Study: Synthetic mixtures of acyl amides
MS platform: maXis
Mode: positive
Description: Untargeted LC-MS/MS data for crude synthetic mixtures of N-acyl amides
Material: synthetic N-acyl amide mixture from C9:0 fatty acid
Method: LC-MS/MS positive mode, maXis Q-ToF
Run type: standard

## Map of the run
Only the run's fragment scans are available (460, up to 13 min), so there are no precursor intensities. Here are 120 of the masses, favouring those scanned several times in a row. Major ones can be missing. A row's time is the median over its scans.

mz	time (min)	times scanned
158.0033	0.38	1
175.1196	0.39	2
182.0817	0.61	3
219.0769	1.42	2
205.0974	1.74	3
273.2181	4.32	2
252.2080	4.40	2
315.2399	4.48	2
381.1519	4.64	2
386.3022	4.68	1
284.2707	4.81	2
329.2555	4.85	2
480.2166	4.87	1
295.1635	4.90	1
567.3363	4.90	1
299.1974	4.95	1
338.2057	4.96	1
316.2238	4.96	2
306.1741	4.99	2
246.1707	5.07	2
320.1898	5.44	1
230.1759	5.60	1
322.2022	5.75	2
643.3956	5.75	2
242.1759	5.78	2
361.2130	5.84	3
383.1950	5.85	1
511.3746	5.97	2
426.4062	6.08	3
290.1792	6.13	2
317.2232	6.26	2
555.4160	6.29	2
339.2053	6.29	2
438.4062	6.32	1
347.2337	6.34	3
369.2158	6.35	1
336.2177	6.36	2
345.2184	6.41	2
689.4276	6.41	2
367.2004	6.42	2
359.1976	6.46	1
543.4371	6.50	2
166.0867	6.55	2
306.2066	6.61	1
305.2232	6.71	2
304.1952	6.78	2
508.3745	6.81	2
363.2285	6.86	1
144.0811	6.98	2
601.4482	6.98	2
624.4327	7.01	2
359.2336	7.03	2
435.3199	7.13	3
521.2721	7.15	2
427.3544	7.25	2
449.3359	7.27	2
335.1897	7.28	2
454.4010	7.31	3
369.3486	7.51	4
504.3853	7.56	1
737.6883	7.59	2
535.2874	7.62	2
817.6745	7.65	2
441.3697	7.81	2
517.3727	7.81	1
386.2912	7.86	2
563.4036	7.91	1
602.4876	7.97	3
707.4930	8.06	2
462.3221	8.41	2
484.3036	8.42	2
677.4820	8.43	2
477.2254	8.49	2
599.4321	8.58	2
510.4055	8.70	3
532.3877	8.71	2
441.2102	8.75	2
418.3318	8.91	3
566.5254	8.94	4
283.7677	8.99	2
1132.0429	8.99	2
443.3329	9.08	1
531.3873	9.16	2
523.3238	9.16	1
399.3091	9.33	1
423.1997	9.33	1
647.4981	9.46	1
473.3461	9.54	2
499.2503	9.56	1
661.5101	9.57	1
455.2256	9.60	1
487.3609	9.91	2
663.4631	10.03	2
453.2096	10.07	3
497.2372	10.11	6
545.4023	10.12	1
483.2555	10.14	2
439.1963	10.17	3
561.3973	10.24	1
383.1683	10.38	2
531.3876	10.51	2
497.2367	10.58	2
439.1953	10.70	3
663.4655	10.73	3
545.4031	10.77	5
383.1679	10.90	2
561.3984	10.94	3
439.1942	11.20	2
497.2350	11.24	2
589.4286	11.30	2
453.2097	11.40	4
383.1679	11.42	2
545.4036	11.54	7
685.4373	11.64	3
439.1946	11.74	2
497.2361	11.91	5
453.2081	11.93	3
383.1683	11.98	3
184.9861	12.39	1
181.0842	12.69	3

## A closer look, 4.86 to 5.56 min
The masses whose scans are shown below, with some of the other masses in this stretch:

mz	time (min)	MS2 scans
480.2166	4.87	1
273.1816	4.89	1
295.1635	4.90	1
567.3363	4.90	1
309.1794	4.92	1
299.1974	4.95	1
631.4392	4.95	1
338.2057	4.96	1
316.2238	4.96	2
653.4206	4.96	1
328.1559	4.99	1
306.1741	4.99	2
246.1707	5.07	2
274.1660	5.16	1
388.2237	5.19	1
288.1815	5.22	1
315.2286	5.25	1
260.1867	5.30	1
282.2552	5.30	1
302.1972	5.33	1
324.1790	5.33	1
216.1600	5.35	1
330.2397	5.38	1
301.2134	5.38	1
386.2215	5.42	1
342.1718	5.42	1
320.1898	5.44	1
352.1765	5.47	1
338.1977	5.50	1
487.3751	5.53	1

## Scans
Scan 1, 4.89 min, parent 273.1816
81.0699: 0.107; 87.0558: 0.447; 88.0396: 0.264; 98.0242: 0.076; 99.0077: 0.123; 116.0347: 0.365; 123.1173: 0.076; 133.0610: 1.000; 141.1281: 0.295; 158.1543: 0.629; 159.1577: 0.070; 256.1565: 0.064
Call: Likely formula C13H24N2O4 ([M+H]+, ion C13H25N2O4+). Confidence 0.96. Likely class: Carboxylic acids and derivatives.
Candidates for C13H24N2O4 [M+H]+, with the chance of each: Asn-C9:0, CCCCCCCCC(=O)NC(CC(N)=O)C(=O)O (in silico), p=11%; none of these, p=89%

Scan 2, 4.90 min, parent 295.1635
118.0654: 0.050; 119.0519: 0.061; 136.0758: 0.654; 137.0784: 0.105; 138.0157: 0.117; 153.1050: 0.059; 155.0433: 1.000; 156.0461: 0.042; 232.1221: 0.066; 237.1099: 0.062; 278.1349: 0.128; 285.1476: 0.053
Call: Appears at about the same time as scan 1, and the two masses fit one molecule, C13H24N2O4, as [M+H]+ there and [M+Na]+ here. That would make the ion C13H24N2NaO4+.

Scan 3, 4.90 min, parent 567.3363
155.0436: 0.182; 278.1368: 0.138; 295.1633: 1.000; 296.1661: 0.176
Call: Elutes with scan 1, and together they fit one molecule, C13H24N2O4, as [M+H]+ there and [2M+Na]+ here. So this ion is probably C26H48N4NaO8+.

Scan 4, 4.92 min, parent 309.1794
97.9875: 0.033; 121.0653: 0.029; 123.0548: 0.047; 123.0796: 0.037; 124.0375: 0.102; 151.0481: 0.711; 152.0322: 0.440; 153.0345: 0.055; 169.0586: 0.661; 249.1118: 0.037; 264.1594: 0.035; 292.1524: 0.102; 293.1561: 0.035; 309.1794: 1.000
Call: Fragment formulas: 169.0586 C5H10N2NaO3+, 152.0322 C5H7NNaO3+, 151.0481 C5H8N2NaO2+. Likely formula C14H26N2O4 ([M+Na]+, ion C14H26N2NaO4+). Confidence 0.99. Likely class: Carboxylic acids and derivatives.
Candidates for C14H26N2O4 [M+Na]+, with the chance of each: 5-amino-2-(nonanoylamino)-5-oxopentanoic acid, CCCCCCCCC(=O)NC(CCC(N)=O)C(=O)O (in silico), p=17%; CC(C)CCCCCC(=O)NC(CCC(N)=O)C(=O)O (in silico), p=5%; none of these, p=78%

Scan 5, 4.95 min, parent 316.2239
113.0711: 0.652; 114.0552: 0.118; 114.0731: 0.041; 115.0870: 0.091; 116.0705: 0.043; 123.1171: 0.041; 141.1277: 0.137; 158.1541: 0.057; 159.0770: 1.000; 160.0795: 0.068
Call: Likely formula C15H29N3O4 ([M+H]+, ion C15H30N3O4+). Confidence 0.91. Likely class: Carboxylic acids and derivatives.
Candidates for C15H29N3O4 [M+H]+, with the chance of each: Citrulline-C9:0, CCCCCCCCC(=O)NC(CCCNC(N)=O)C(=O)O (in silico), p=7%; CC(C)CCCCCC(=O)NC(CCCNC(N)=O)C(=O)O (in silico), p=4%; none of these, p=89%

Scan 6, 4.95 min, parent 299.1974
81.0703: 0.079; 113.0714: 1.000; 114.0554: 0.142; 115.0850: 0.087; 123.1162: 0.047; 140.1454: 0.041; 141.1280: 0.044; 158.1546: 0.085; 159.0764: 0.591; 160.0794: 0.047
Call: Fragment formulas: 159.0764 C6H11N2O3+, 114.0554 C5H8NO2+, 113.0714 C5H9N2O+. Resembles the [M+H]+ spectrum of Asn-C9:0 (CCCCCCCCC(=O)NC(CC(N)=O)C(=O)O, m/z 273.1809); the precursor differs by +C2H2. Ion C15H27N2O4+, neutral C15H26N2O4. The link is tentative.

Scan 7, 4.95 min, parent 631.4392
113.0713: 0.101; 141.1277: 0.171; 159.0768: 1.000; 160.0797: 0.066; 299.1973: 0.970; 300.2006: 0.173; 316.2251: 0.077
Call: Appears at about the same time as scan 5, and the two masses fit one molecule, C15H29N3O4, as [M+H]+ there and [2M+H]+ here. Going by this scan only: Fragments with one fitting formula: 159.0768 C6H11N2O3+, 141.1277 C9H17O+, 113.0713 C5H9N2O+.

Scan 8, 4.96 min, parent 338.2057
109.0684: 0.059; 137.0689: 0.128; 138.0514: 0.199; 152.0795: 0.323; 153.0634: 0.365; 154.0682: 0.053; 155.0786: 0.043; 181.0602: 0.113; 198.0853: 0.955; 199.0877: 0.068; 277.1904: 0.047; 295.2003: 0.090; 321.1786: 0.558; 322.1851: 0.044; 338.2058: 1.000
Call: Elutes with scan 5, and the two masses fit one molecule, C15H29N3O4, as [M+H]+ there and [M+Na]+ here. So this ion is probably C15H29N3NaO4+.

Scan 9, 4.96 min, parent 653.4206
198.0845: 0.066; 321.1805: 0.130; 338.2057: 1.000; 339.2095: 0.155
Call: Elutes with scan 5, and the two masses fit one molecule, C15H29N3O4, as [M+H]+ there and [2M+Na]+ here. The ion is then C30H58N6NaO8+.

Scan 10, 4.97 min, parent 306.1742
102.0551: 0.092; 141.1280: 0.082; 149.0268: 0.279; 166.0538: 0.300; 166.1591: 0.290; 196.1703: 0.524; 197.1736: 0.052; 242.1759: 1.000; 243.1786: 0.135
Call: Peaks explained: 242.1759 C13H24NO3+, 196.1703 C12H22NO+, 166.0538 C5H12NO3S+. Likely formula C14H27NO4S ([M+H]+, ion C14H28NO4S+). Confidence 0.97. Likely class: Carboxylic acids and derivatives.
Candidates for C14H27NO4S [M+H]+, with the chance of each: CCCCCCCCC(=O)NC(CCS(C)=O)C(=O)O (in silico), p=17%; none of these, p=83%

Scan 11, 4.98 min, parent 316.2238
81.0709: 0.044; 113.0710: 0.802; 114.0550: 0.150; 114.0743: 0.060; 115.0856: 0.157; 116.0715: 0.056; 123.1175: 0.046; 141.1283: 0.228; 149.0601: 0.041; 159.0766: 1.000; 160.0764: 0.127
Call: Elutes with scan 6, and together they fit one molecule, C15H26N2O4, as [M+H]+ there and [M+NH4]+ here. So this ion is probably C15H30N3O4+.
Candidates for C15H29N3O4 [M+H]+, with the chance of each: Citrulline-C9:0, CCCCCCCCC(=O)NC(CCCNC(N)=O)C(=O)O (in silico), p=7%; CC(C)CCCCCC(=O)NC(CCCNC(N)=O)C(=O)O (in silico), p=4%; none of these, p=89%

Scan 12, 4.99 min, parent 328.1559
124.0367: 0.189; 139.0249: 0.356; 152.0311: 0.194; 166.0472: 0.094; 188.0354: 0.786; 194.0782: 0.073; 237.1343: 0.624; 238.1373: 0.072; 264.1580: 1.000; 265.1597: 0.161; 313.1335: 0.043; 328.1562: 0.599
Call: Comes out with scan 10, and the two masses fit one molecule, C14H27NO4S, as [M+H]+ there and [M+Na]+ here. That would make the ion C14H27NNaO4S+.

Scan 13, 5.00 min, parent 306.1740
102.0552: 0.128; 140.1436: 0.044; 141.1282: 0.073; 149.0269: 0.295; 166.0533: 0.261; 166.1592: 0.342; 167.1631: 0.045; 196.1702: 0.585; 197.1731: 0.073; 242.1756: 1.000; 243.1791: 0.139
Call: Assigned ions: 242.1756 C13H24NO3+, 196.1702 C12H22NO+. Likely formula C14H27NO4S ([M+H]+, ion C14H28NO4S+). Confidence 0.97. Likely class: Carboxylic acids and derivatives.
Candidates for C14H27NO4S [M+H]+, with the chance of each: CCCCCCCCC(=O)NC(CCS(C)=O)C(=O)O (in silico), p=17%; none of these, p=83%

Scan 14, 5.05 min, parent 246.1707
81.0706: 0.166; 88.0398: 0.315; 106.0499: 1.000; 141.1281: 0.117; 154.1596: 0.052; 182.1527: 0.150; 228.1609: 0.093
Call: Assigned product ions: 106.0499 C3H8NO3+, 88.0398 C3H6NO2+. Composition C12H24NO4+; not identified further. Confidence 1.00. Likely class: Carboxylic acids and derivatives.

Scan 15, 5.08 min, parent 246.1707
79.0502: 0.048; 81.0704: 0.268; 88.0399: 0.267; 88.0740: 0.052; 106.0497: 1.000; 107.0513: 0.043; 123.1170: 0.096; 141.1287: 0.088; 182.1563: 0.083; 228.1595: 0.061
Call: Assigned ions: 123.1170 C9H15+, 106.0497 C3H8NO3+, 88.0399 C3H6NO2+, 81.0704 C6H9+. Composition C12H24NO4+; not identified further. Confidence 1.00. Likely class: Carboxylic acids and derivatives.

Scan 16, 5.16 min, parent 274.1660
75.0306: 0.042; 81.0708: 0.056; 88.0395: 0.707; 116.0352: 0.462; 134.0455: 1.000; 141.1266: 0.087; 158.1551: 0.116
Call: Fragment formulas: 158.1551 C9H20NO+, 134.0455 C4H8NO4+, 116.0352 C4H6NO3+, 88.0395 C3H6NO2+. [M+H]+, C13H23NO5, C(=O)(O)C(CC(=O)O)NC(=O)CCCCCCCC, Asp-C9:0 [level 2]

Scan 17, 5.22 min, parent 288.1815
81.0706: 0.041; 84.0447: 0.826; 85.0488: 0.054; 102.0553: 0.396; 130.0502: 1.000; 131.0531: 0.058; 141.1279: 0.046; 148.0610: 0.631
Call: Likely formula C14H25NO5 ([M+H]+, ion C14H26NO5+). Confidence 0.99. Likely class: Carboxylic acids and derivatives.
Candidates for C14H25NO5 [M+H]+, with the chance of each: CC(C)CCCCCC(=O)NC(CCC(=O)O)C(=O)O (in silico), p=12%; Glu-C9:0, CCCCCCCCC(=O)NC(CCC(=O)O)C(=O)O (in silico), p=3%; none of these, p=85%

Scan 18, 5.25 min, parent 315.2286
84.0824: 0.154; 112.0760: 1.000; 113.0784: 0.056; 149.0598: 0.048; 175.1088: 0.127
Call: Likely formula C16H30N2O4 ([M+H]+, ion C16H31N2O4+). Confidence 0.86.

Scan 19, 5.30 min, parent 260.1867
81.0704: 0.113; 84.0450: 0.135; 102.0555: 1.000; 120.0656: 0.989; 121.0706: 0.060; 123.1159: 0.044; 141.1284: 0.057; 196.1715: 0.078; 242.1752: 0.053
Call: Assigned product ions: 120.0656 C4H10NO3+, 102.0555 C4H8NO2+. Composition C13H26NO4+; not identified further. Confidence 1.00. Likely class: Carboxylic acids and derivatives.

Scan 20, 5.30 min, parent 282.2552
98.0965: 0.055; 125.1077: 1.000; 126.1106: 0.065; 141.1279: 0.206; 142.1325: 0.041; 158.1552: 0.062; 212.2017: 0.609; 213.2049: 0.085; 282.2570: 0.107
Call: Formula candidates: C16H32N3O+ 0.57. Under C16H32N3O+: fragments: 212.2017 C13H26NO+, 158.1552 C9H20NO+, 141.1279 C9H17O+, 125.1077 C7H13N2+, 98.0965 C6H12N+.

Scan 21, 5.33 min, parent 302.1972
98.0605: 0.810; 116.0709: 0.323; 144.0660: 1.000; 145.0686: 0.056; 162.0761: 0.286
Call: [M+H]+, C15H27NO5, CCCCCCCCC(=O)NC(CCCC(=O)O)C(=O)O, aminoadipic-acid-C9:0 [level 2]

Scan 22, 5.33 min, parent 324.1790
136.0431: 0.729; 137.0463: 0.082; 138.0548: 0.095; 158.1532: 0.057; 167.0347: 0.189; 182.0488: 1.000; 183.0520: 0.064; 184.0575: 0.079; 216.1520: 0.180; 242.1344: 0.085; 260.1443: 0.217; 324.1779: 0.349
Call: Elutes with scan 21, and together they fit one molecule, C15H27NO5, as [M+H]+ there and [M+Na]+ here. That would make the ion C15H27NNaO5+.

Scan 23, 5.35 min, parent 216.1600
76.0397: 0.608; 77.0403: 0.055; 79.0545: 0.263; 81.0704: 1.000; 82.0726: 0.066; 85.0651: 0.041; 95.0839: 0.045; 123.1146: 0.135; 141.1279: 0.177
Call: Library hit: N-Nonanoylglycine; C11H21NO3; [M+H]+; CCCCCCCCC(=O)NCC(=O)O. (Carboxylic acids and derivatives)

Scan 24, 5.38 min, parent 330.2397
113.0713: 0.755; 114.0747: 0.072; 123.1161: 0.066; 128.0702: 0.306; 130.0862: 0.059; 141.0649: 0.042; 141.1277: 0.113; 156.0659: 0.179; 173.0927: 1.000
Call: Peaks explained: 173.0927 C7H13N2O3+, 128.0702 C6H10NO2+, 113.0713 C5H9N2O+. Likely formula C16H31N3O4 ([M+H]+, ion C16H32N3O4+). Confidence 0.93. Likely class: Carboxylic acids and derivatives.

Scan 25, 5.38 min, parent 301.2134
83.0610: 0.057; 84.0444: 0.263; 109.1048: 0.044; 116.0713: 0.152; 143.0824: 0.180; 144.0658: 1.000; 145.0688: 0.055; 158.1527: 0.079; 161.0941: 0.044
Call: Likely methyl (2S)-5-amino-2-(nonanoylamino)-5-oxopentanoate, CCCCCCCCC(=O)NC(CCC(N)=O)C(=O)OC (C15H28N2O4, [M+H]+). Confidence 0.76. Likely class: Carboxylic acids and derivatives.
Candidates for C15H28N2O4 [M+H]+, with the chance of each: methyl (2S)-5-amino-2-(nonanoylamino)-5-oxopentanoate, CCCCCCCCC(=O)NC(CCC(N)=O)C(=O)OC, p=76%; none of these, p=24%

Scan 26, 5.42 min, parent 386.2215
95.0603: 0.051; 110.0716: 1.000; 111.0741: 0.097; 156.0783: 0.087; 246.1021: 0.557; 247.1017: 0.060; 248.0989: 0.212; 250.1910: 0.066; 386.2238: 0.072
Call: Fragments with one fitting formula: 110.0716 C5H8N3+, 95.0603 C5H7N2+. Often a marker: 110.0716 (histidine immonium); isomers are possible.

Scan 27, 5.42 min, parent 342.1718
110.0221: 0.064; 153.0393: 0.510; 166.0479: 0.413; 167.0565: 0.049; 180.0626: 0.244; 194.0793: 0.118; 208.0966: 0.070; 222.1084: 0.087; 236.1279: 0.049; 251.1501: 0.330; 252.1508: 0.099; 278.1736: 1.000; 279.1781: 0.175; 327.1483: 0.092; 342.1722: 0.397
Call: Likely formula C15H29NO4S ([M+Na]+, ion C15H29NNaO4S+). Confidence 0.90. Likely class: Carboxylic acids and derivatives. Another ion of the same compound would help confirm this.

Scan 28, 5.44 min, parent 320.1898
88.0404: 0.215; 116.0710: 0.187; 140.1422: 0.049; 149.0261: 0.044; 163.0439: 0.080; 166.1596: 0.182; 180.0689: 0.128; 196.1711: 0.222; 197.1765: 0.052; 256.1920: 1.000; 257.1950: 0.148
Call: Elutes with scan 27, and together they fit one molecule, C15H29NO4S, as [M+Na]+ there and [M+H]+ here. So this ion is probably C15H30NO4S+.
Candidates for C15H29NO4S [M+H]+, with the chance of each: 2-(decanoylamino)-4-methylsulfinylbutanoic acid, CCCCCCCCCC(=O)NC(CCS(C)=O)C(=O)O (in silico), p=13%; none of these, p=87%

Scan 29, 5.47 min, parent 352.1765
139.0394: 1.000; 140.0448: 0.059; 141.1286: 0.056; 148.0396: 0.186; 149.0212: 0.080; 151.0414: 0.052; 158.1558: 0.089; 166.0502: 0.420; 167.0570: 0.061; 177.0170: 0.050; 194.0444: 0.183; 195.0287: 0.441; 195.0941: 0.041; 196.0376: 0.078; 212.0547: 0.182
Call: Assigned product ions: 195.0287 C9H7O5+, 166.0502 C8H8NO3+, 148.0396 C8H6NO2+, 139.0394 C7H7O3+. Tentative composition C18H26NO6+. Confidence 0.76.

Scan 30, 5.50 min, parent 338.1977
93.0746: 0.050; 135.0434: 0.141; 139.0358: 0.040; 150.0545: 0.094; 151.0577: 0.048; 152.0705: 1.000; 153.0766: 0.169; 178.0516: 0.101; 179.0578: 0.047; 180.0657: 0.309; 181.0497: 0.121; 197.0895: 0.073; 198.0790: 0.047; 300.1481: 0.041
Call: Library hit: DOPA-C9:0; C18H27NO5; [M+H]+; c1cc(CC(NC(=O)CCCCCCCC)C(=O)O)cc(O)c1O.

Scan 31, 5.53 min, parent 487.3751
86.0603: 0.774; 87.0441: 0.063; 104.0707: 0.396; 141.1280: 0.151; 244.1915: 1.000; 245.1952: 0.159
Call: Possibly a dimer of the ion at 244.1915. Formula candidates: C26H51N2O6+ 0.80. Under C26H51N2O6+: fragment formulas: 244.1915 C13H26NO3+, 141.1280 C9H17O+, 104.0707 C4H10NO2+, 86.0603 C4H8NO+.

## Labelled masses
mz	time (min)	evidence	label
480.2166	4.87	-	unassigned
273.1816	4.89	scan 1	probably C13H24N2O4 [M+H]+
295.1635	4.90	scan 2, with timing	probably [M+Na]+ of the molecule that gives 273.1816 (C13H24N2O4)
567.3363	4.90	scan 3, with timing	probably [2M+Na]+ of the molecule that gives 273.1816 (C13H24N2O4)
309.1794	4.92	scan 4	probably C14H26N2O4 [M+Na]+
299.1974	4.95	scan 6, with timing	probably [M+H-NH3]+ of the molecule that gives 653.4206 (C15H29N3O4)
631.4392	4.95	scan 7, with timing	probably [2M+H]+ of the molecule that gives 653.4206 (C15H29N3O4)
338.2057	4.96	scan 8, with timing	probably [M+Na]+ of the molecule that gives 653.4206 (C15H29N3O4)
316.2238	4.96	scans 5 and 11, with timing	probably [M+NH4]+ of the molecule that gives 299.1974 (C15H26N2O4)
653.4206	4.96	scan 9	probably C15H29N3O4 [2M+Na]+
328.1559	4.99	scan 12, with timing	probably [M+Na]+ of the molecule that gives 306.1741 (C14H27NO4S)
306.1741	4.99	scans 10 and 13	probably C14H27NO4S [M+H]+
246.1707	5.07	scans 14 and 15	C12H24NO4+
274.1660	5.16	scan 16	putatively Asp-C9:0, C13H23NO5 [M+H]+
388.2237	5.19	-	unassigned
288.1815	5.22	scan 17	probably C14H25NO5 [M+H]+
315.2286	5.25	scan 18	probably C16H30N2O4 [M+H]+
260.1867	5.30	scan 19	C13H26NO4+
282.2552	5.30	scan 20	unassigned
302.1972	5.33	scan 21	putatively aminoadipic-acid-C9:0, C15H27NO5 [M+H]+
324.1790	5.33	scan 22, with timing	probably [M+Na]+ of the molecule that gives 302.1972 (putatively aminoadipic-acid-C9:0)
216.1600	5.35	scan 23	putatively N-Nonanoylglycine, C11H21NO3 [M+H]+
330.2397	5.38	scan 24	probably C16H31N3O4 [M+H]+
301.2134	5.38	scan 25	likely methyl (2S)-5-amino-2-(nonanoylamino)-5-oxopentanoate, C15H28N2O4 [M+H]+
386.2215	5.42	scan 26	unassigned
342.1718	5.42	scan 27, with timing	probably [M+Na]+ of the molecule that gives 320.1898 (C15H29NO4S)
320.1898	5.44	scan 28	probably C15H29NO4S [M+H]+
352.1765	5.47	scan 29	tentatively C18H26NO6+
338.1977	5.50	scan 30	putatively DOPA-C9:0, C18H27NO5 [M+H]+
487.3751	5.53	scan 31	unassigned

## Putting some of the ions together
- At 4.89 min, 3 masses probably come from one molecule, C13H24N2O4: 273.1816 [M+H]+, 295.1635 [M+Na]+ and 567.3363 [2M+Na]+.
- At 4.95 min, 2 masses probably come from one molecule, C15H26N2O4: 299.1974 [M+H]+ and 316.2238 [M+NH4]+.
- At 4.96 min, 4 masses probably come from one molecule, C15H29N3O4: 653.4206 [2M+Na]+, 338.2057 [M+Na]+, 631.4392 [2M+H]+ and 299.1974 [M+H-NH3]+.
- At 4.99 min, 2 masses probably come from one molecule, C14H27NO4S: 306.1741 [M+H]+ and 328.1559 [M+Na]+.
- At 5.33 min, 2 masses probably come from one molecule, putatively aminoadipic-acid-C9:0 (C15H27NO5): 302.1972 [M+H]+ and 324.1790 [M+Na]+.
- At 5.44 min, 2 masses probably come from one molecule, C15H29NO4S: 320.1898 [M+H]+ and 342.1718 [M+Na]+.